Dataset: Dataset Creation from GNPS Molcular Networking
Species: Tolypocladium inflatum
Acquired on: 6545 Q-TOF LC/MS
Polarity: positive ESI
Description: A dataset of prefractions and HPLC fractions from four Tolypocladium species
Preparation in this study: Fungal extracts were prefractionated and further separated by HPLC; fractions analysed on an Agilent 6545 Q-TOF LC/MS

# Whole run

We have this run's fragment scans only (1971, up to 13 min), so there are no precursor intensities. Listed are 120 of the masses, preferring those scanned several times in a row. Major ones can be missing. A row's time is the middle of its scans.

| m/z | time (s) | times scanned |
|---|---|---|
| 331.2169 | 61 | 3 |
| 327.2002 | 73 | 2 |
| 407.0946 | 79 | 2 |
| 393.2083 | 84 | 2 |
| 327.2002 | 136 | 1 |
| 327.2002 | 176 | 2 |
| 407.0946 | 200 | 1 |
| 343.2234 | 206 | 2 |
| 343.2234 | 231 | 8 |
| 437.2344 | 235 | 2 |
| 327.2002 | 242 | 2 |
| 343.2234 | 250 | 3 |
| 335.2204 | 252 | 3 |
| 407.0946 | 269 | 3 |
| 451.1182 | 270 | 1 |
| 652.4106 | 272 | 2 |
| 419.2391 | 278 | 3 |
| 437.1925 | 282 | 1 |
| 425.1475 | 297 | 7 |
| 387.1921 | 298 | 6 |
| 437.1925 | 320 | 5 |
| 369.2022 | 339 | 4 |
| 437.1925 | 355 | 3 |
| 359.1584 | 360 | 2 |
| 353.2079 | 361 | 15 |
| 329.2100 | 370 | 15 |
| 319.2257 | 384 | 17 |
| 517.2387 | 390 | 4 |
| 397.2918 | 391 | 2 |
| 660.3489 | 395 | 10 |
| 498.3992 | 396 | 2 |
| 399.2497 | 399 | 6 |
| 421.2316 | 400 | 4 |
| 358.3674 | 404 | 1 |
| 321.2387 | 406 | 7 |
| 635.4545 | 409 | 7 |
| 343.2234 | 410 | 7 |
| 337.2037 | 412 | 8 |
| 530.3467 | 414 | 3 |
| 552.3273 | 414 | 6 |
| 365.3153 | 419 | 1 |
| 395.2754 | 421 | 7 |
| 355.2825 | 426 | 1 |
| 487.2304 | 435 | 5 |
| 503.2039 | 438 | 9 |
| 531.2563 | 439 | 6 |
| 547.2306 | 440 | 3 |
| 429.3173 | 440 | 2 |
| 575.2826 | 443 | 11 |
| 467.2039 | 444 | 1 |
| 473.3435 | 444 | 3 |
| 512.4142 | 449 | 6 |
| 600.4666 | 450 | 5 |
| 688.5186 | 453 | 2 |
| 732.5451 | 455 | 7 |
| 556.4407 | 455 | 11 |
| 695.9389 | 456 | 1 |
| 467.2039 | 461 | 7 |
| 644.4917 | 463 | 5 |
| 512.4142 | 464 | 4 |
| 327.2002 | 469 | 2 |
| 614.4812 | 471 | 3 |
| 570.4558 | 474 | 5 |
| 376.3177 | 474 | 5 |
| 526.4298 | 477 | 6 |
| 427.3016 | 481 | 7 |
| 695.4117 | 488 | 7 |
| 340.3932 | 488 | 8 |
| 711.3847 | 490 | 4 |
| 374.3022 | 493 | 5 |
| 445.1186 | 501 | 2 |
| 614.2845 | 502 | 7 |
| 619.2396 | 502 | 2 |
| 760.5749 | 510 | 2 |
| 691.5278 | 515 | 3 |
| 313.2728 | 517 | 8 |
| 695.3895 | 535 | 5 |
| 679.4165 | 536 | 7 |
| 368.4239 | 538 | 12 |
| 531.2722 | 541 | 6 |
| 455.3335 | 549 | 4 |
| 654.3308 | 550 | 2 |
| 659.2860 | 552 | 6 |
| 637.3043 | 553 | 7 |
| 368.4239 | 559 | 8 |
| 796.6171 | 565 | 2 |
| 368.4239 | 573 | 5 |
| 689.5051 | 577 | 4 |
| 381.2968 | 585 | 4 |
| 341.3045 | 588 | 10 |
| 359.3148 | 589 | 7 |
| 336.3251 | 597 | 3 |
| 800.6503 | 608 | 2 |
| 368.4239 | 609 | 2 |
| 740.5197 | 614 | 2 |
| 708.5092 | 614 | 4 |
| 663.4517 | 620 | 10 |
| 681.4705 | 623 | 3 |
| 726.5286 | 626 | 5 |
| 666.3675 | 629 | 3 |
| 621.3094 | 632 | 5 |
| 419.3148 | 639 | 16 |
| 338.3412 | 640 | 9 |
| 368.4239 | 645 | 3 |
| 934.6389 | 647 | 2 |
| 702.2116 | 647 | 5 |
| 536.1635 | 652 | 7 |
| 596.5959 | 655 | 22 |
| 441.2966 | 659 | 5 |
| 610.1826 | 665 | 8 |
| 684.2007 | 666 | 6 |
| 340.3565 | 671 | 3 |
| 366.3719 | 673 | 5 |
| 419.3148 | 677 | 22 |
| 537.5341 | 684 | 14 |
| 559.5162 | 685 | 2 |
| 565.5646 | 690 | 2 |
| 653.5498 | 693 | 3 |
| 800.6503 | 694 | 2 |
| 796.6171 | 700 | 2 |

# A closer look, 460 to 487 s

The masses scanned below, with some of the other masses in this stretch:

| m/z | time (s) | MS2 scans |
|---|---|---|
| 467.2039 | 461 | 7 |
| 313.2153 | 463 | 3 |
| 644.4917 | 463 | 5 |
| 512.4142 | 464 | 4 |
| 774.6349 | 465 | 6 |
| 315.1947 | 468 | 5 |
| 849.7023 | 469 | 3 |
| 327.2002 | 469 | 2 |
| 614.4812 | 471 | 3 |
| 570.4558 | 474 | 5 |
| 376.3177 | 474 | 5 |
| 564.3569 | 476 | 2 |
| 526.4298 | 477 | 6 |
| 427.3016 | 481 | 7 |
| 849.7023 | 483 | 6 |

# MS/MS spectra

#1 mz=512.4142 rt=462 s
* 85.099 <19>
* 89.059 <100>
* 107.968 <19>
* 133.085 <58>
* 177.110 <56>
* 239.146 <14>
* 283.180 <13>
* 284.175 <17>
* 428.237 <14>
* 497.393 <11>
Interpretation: Likely formula C26H54O8 ([M+NH4]+, ion C26H58NO8+). Estimated probability 0.90. Likely class: Organooxygen compounds. A better scan would help confirm this.
Structure candidates for C26H54O8 [M+NH4]+, most likely first: Dodecylheptaglycol, CCCCCCCCCCCCOCCOCCOCCOCCOCCOCCOCCO, p=0.48; other, p=0.52
Peak formulas, by exact mass: 133.085 = C6H13O3+; 89.059 = C4H9O2+

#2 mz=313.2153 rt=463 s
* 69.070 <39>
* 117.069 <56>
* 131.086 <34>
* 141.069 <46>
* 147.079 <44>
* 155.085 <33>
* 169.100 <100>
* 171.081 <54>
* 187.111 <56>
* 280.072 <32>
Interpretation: Tentative composition C21H29O2+. Estimated probability 0.78.
Peak formulas, by exact mass: 187.111 = C13H15O+; 171.081 = C12H11O+; 169.100 = C13H13+; 155.085 = C12H11+; 147.079 = C10H11O+; 141.069 = C11H9+; 131.086 = C10H11+; 69.070 = C5H9+

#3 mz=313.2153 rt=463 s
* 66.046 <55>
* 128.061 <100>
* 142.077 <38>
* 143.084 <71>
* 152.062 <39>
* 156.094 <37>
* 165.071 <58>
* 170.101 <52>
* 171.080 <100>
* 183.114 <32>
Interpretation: Tentative composition C21H29O2+.

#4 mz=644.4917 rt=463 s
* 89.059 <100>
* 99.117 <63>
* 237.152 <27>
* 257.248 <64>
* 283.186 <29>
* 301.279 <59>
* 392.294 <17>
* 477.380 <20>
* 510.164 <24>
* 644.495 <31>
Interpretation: Tentative composition C32H70NO11+. A better scan would help confirm this. Estimated probability 0.87.
Peak formulas, by exact mass: 644.495 = C32H70NO11+ precursor; 257.248 = C16H33O2+; 237.152 = C17H19N+•; 99.117 = C7H15+; 89.059 = C4H9O2+

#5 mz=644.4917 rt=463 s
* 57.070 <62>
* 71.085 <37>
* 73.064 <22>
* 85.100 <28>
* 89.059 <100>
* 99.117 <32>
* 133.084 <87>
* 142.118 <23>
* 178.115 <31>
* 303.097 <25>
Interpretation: Tentatively CCCCCCCCCCCCOCCOCCOCCOCCOCCOCCOCCOCCOCCOCCO or a related isomer (C32H66O11, [M+NH4]+). A better scan would help confirm this. Estimated probability 0.62.
Peak formulas, by exact mass: 99.117 = C7H15+; 89.059 = C4H9O2+; 73.064 = C4H9O+; 71.085 = C5H11+; 57.070 = C4H9+

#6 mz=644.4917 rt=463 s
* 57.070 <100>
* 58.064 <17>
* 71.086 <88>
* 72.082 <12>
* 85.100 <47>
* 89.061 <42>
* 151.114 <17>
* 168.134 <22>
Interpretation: Tentatively CCCCCCCCCCCCOCCOCCOCCOCCOCCOCCOCCOCCOCCOCCO or a related isomer (C32H66O11, [M+NH4]+). A better scan would help confirm this. Estimated probability 0.59.
Peak formulas, by exact mass: 89.061 = C4H9O2+; 71.086 = C5H11+; 57.070 = C4H9+

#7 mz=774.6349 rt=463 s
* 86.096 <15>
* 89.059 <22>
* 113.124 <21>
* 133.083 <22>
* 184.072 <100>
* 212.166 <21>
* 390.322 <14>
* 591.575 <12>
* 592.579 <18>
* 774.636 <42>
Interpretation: [M+H]+ of PC O-36:1, C44H88NO7P (rule-based lipid annotation).
Peak formulas, by exact mass: 774.636 = C44H89NO7P+ precursor; 592.579 = C42H74N+; 591.575 = C42H73N+•; 184.072 = C5H15NO4P+; 86.096 = C5H12N+

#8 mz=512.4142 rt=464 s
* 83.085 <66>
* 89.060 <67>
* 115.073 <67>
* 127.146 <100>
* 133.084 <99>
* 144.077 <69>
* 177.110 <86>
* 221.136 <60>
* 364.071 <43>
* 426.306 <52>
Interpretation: Tentative composition C26H58NO8+.

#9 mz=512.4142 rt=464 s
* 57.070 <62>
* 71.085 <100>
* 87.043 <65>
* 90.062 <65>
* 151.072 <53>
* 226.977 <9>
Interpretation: Tentative composition C26H58NO8+. Estimated probability 0.69.
Structure candidates for C26H54O8 [M+NH4]+, most likely first: Dodecylheptaglycol, CCCCCCCCCCCCOCCOCCOCCOCCOCCOCCOCCO, p=0.45; other, p=0.55
Peak formulas, by exact mass: 87.043 = C4H7O2+; 71.085 = C5H11+; 57.070 = C4H9+

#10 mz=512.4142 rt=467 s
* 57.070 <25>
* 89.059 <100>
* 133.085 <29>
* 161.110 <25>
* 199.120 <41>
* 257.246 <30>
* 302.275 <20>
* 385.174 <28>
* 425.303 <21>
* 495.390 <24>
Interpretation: Tentative composition C26H58NO8+. Estimated probability 0.58.
Peak formulas, by exact mass: 495.390 = C26H55O8+ (loss of NH3); 257.246 = C16H33O2+; 89.059 = C4H9O2+; 57.070 = C4H9+

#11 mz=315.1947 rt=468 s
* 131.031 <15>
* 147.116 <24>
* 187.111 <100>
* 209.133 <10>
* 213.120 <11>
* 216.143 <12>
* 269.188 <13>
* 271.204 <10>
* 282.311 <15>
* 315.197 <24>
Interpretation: Tentatively CC(C)c1ccc2c(c1)C(=O)CC1C(C)(C(=O)O)CCCC21C or a related isomer (C20H26O3, [M+H]+). Estimated probability 0.64. Likely class: Prenol lipids.
Structure candidates for C20H26O3 [M+H]+, most likely first: CC(C)c1ccc2c(c1)C(=O)CC1C(C)(C(=O)O)CCCC21C, p=0.43; CC(C)c1ccc2c(c1)C(=O)CC1C(C)(OC=O)CCCC21C, p=0.13; other, p=0.44
Peak formulas, by exact mass: 315.197 = C20H27O3+ precursor; 271.204 = C19H27O+ (loss of CO2); 269.188 = C19H25O+ (loss of CH2O2); 209.133 = C16H17+; 187.111 = C13H15O+; 147.116 = C11H15+

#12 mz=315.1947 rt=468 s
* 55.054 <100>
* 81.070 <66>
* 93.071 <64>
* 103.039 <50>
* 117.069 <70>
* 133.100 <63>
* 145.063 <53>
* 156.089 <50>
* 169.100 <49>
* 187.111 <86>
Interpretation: Likely formula C20H26O3 ([M+H]+, ion C20H27O3+).

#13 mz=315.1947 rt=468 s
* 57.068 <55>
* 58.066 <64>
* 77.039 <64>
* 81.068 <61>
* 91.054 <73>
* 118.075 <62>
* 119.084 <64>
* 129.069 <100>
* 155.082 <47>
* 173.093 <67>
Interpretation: The ion is C20H27O3+. Much of the strong signal is not assigned to this ion.

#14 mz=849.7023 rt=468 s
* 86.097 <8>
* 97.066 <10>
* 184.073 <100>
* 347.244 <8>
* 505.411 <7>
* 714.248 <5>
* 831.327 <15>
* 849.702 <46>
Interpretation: Tentative composition C47H98N2O8P+. Estimated probability 0.69.
Peak formulas, by exact mass: 849.702 = C47H98N2O8P+ precursor; 184.073 = C5H15NO4P+; 97.066 = C6H9O+

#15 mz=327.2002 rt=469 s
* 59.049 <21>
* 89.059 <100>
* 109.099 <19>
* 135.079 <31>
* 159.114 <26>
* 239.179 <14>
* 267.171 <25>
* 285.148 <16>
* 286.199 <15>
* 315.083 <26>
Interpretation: [M+H]+ of C14H30O8, probably heptaethylene glycol, OCCOCCOCCOCCOCCOCCOCCO.

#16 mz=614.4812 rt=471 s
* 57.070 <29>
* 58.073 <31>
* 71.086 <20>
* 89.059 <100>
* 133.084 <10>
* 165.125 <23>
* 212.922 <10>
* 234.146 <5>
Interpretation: Tentatively CCCCCCCCCCCCCOCCOCCOCCOCCOCCOCCOCCOCCOCCO or a related isomer (C31H64O10, [M+NH4]+). Estimated probability 0.60.
Peak formulas, by exact mass: 89.059 = C4H9O2+; 71.086 = C5H11+; 57.070 = C4H9+

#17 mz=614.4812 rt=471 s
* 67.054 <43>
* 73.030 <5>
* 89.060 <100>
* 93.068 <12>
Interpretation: Likely formula C31H64O10 ([M+NH4]+, ion C31H68NO10+). A better scan would help confirm this. Estimated probability 0.80.
Structure candidates for C31H64O10 [M+NH4]+, most likely first: CCCCCCCCCCCCCOCCOCCOCCOCCOCCOCCOCCOCCOCCO, p=0.33; CCCCCCCOCCOCCOCCOCCOCCOCCOCCOCCOCCOCCCCCC, p=0.06; CCCCCCCCOCCOCCOCCOCCOCCOCCOCCOCCOCCOCCCCC, p=0.05; other, p=0.56
Peak formulas, by exact mass: 89.060 = C4H9O2+; 67.054 = C5H7+

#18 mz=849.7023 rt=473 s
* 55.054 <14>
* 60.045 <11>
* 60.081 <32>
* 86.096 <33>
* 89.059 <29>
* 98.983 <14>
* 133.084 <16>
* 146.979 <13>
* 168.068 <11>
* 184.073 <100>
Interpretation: Likely the lipid PC 39:0 (C47H94NO8P, [M+NH4]+). Estimated probability 0.79.
Peak formulas, by exact mass: 184.073 = C5H15NO4P+; 168.068 = C11H8N2+•; 98.983 = H4O4P+; 86.096 = C5H12N+; 60.081 = C3H10N+; 60.045 = C2H6NO+; 55.054 = C4H7+

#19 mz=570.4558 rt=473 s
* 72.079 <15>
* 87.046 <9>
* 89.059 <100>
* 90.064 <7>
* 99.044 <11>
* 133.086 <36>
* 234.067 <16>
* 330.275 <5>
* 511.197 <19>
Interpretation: Likely formula C29H60O9 ([M+NH4]+, ion C29H64NO9+). Estimated probability 0.89. Likely class: Organooxygen compounds.
Structure candidates for C29H60O9 [M+NH4]+, most likely first: CCCCCCCCCCCC(C)OCCOCCOCCOCCOCCOCCOCCOCCO, p=0.26; CCCCCCCCCCCCCOCCOCCOCCOCCOCCOCCOCCOCCO, p=0.14; CCCCCCCCCCC(CC)OCCOCCOCCOCCOCCOCCOCCOCCO (in silico), p=0.04; CCCCCCC(CCCCCC)OCCOCCOCCOCCOCCOCCOCCOCCO (in silico), p=0.03; other, p=0.53
Peak formulas, by exact mass: 133.086 = C6H13O3+; 99.044 = C5H7O2+; 89.059 = C4H9O2+

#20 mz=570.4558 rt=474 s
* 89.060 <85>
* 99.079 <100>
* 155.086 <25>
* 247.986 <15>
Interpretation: The ion is C29H64NO9+. A better scan would help confirm this. Much of the strong signal is not assigned to this ion.

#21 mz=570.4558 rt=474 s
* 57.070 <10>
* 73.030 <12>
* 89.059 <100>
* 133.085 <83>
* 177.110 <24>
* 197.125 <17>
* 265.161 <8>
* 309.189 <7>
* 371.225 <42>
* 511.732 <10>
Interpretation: Tentative composition C29H64NO9+. A better scan would help confirm this. Estimated probability 0.73.
Structure candidates for C29H60O9 [M+NH4]+, most likely first: CCCCCCCCOCCOCCOCCOCCOCCOCCOCCOCCOCCCCC, p=0.09; CCCCCCCCCCCCCOCCOCCOCCOCCOCCOCCOCCOCCO, p=0.06; CCCCCCCOCCOCCOCCOCCOCCOCCOCCOCCOCCCCCC, p=0.05; other, p=0.80
Peak formulas, by exact mass: 309.189 = C14H29O7+; 133.085 = C6H13O3+; 89.059 = C4H9O2+; 57.070 = C4H9+

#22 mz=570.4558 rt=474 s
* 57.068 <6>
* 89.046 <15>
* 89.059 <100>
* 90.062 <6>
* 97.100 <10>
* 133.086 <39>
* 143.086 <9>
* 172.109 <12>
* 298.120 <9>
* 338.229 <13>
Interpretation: Likely formula C29H60O9 ([M+NH4]+, ion C29H64NO9+). Estimated probability 0.74.
Structure candidates for C29H60O9 [M+NH4]+, most likely first: CCCCCCCCOCCOCCOCCOCCOCCOCCOCCOCCOCCCCC, p=0.14; CCCCCCCCCCCCCOCCOCCOCCOCCOCCOCCOCCOCCO, p=0.09; CCCCCCCOCCOCCOCCOCCOCCOCCOCCOCCOCCCCCC, p=0.08; other, p=0.69
Peak formulas, by exact mass: 143.086 = C11H11+; 133.086 = C6H13O3+; 89.059 = C4H9O2+

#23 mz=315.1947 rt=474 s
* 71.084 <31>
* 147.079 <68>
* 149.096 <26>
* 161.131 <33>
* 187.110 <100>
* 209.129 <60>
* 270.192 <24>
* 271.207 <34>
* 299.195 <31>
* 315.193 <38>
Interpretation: Likely formula C20H26O3 ([M+H]+, ion C20H27O3+). Much of the strong signal is not assigned to this ion.

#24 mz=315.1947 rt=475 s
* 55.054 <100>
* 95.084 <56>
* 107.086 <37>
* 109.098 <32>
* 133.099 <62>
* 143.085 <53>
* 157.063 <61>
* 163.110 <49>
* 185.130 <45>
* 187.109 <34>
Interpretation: The ion is C20H27O3+.

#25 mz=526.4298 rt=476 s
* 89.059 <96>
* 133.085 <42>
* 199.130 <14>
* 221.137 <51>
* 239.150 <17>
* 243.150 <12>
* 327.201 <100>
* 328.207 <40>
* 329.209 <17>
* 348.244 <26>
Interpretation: Likely formula C27H56O8 ([M+NH4]+, ion C27H60NO8+). Estimated probability 0.91. Likely class: Organooxygen compounds.
Structure candidates for C27H56O8 [M+NH4]+, most likely first: CCCCCCCCCCCC(C)OCCOCCOCCOCCOCCOCCOCCO (in silico), p=0.07; CCCCCCCCCCCCCOCCOCCOCCOCCOCCOCCOCCO, p=0.07; other, p=0.86
Peak formulas, by exact mass: 327.201 = C14H31O8+; 239.150 = C10H23O6+

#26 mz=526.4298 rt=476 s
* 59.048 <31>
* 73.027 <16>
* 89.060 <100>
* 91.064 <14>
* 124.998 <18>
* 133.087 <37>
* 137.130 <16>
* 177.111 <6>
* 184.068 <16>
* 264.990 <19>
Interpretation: The ion is C27H60NO8+. A better scan would help confirm this.

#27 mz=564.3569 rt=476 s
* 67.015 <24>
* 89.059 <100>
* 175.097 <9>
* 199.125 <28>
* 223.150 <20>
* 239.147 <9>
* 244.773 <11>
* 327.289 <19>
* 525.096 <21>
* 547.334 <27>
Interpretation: [M+NH4]+ of C24H50O13, probably dodecaethylene glycol, OCCOCCOCCOCCOCCOCCOCCOCCOCCOCCOCCOCCO. Estimated probability 0.83.
Structure candidates for C24H50O13 [M+NH4]+, most likely first: dodecaethylene glycol, OCCOCCOCCOCCOCCOCCOCCOCCOCCOCCOCCOCCO, p=0.83; other, p=0.17
Peak formulas, by exact mass: 547.334 = C24H51O13+ (loss of NH3); 175.097 = C8H15O4+; 89.059 = C4H9O2+ (piece *CCOCCO)

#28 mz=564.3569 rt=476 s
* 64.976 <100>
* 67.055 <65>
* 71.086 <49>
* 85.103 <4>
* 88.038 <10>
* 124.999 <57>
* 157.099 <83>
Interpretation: Tentative composition C24H54NO13+. A better scan would help confirm this. Much of the strong signal is not assigned to this ion.

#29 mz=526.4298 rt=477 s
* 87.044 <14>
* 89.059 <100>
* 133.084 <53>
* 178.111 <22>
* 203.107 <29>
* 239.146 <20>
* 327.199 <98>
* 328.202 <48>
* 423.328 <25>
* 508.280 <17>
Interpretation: The ion is C27H60NO8+. A better scan would help confirm this.

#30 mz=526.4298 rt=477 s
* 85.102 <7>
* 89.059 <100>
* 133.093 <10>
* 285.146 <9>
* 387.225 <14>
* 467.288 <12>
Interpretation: Tentative composition C27H60NO8+. Estimated probability 0.52.
Structure candidates for C27H56O8 [M+NH4]+, most likely first: CCCCCCCCCCCCCOCCOCCOCCOCCOCCOCCOCCO, p=0.10; other, p=0.90

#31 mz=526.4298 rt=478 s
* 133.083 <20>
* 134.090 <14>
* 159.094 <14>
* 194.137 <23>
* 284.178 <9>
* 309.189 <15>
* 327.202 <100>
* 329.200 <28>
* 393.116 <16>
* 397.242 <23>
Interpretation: The ion is C27H60NO8+. A better scan would help confirm this. Much of the strong signal is not assigned to this ion.

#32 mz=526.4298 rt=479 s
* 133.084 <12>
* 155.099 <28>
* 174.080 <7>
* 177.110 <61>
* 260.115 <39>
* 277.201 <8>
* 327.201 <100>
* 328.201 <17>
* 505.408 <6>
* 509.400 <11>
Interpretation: The ion is C27H60NO8+. A better scan would help confirm this.

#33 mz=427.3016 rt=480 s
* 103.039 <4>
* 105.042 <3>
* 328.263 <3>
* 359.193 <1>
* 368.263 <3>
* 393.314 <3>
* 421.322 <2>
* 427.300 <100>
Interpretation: Neutral losses: H2S to 393.314. Small ions: 103.039 C4H7O3+.

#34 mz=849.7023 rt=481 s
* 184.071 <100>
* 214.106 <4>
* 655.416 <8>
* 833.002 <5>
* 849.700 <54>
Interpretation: Tentative composition C47H98N2O8P+.

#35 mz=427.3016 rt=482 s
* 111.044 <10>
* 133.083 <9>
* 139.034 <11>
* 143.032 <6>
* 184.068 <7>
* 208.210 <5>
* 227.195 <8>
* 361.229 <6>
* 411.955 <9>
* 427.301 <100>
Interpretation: Small ions: 111.044 C6H7O2+.

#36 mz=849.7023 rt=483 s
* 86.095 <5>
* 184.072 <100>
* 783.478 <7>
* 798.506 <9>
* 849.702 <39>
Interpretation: Tentative composition C47H98N2O8P+. A better scan would help confirm this. Estimated probability 0.84.
Peak formulas, by exact mass: 849.702 = C47H98N2O8P+ precursor; 184.072 = C5H15NO4P+

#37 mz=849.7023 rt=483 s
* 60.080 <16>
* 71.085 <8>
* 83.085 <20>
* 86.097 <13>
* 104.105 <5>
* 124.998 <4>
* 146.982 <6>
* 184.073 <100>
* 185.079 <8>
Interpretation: Tentative composition C47H98N2O8P+. Estimated probability 0.65.
Peak formulas, by exact mass: 184.073 = C5H15NO4P+; 124.998 = C4HN2O3+; 86.097 = C5H12N+; 83.085 = C6H11+; 71.085 = C5H11+; 60.080 = C3H10N+

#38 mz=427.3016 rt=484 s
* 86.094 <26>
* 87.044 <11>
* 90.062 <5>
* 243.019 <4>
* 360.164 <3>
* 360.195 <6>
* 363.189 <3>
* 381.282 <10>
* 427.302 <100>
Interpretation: Tentative composition C20H39N6O4+.

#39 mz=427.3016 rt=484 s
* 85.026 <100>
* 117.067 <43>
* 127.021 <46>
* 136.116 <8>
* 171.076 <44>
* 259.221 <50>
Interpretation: Tentative composition C22H44NaO6+. Estimated probability 0.55.
Structure candidates for C22H44O6 [M+Na]+, most likely first: 2-hexadecoxy-6-(hydroxymethyl)oxane-3,4,5-triol, CCCCCCCCCCCCCCCCOC1OC(CO)C(O)C(O)C1O, p=0.45; other, p=0.55
Peak formulas, by exact mass: 85.026 = C2H6NaO2+

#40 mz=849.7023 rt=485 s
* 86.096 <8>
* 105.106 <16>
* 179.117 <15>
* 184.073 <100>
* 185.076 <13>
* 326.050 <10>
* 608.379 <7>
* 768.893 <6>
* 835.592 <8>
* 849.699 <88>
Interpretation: Tentative composition C47H98N2O8P+. Estimated probability 0.71.
Peak formulas, by exact mass: 849.699 = C47H98N2O8P+ precursor; 184.073 = C5H15NO4P+; 179.117 = C10H15N2O+; 86.096 = C5H12N+

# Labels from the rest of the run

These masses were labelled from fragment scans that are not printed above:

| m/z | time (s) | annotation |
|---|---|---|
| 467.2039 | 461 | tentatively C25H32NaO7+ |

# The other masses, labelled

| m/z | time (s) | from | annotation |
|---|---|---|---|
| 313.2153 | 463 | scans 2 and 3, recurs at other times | tentatively C21H29O2+ (perhaps background, or a peak's tail) |
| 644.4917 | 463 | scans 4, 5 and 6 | tentatively CCCCCCCCCCCCOCCOCCOCCOCCOCCOCCOCCOCCOCCOCCO or an isomer, C32H66O11 [M+NH4]+, usually a lab contaminant |
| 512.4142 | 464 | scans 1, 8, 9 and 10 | probably C26H54O8 [M+NH4]+, in a PEG-type series, so probably a contaminant |
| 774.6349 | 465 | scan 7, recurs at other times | PC O-36:1, C44H88NO7P [M+H]+ (perhaps background, or a peak's tail) |
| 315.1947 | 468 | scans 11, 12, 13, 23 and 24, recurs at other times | tentatively CC(C)c1ccc2c(c1)C(=O)CC1C(C)(C(=O)O)CCCC21C or an isomer, C20H26O3 [M+H]+ (perhaps background, or a peak's tail) |
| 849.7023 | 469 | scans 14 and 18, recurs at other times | likely PC 39:0, C47H94NO8P [M+NH4]+ (perhaps background, or a peak's tail) |
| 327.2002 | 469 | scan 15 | likely heptaethylene glycol, C14H30O8 [M+H]+, usually a lab contaminant |
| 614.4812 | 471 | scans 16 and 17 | tentatively CCCCCCCCCCCCCOCCOCCOCCOCCOCCOCCOCCOCCOCCO or an isomer, C31H64O10 [M+NH4]+, usually a lab contaminant |
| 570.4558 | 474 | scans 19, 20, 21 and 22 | probably C29H60O9 [M+NH4]+ |
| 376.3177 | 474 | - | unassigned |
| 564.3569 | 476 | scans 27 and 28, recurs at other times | likely dodecaethylene glycol, C24H50O13 [M+NH4]+, usually a lab contaminant (perhaps background, or a peak's tail) |
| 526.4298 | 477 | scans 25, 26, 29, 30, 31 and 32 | probably C27H56O8 [M+NH4]+ |
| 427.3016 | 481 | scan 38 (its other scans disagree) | tentatively C20H39N6O4+ |
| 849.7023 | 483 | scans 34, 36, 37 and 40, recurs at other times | tentatively C47H98N2O8P+ (perhaps background, or a peak's tail) |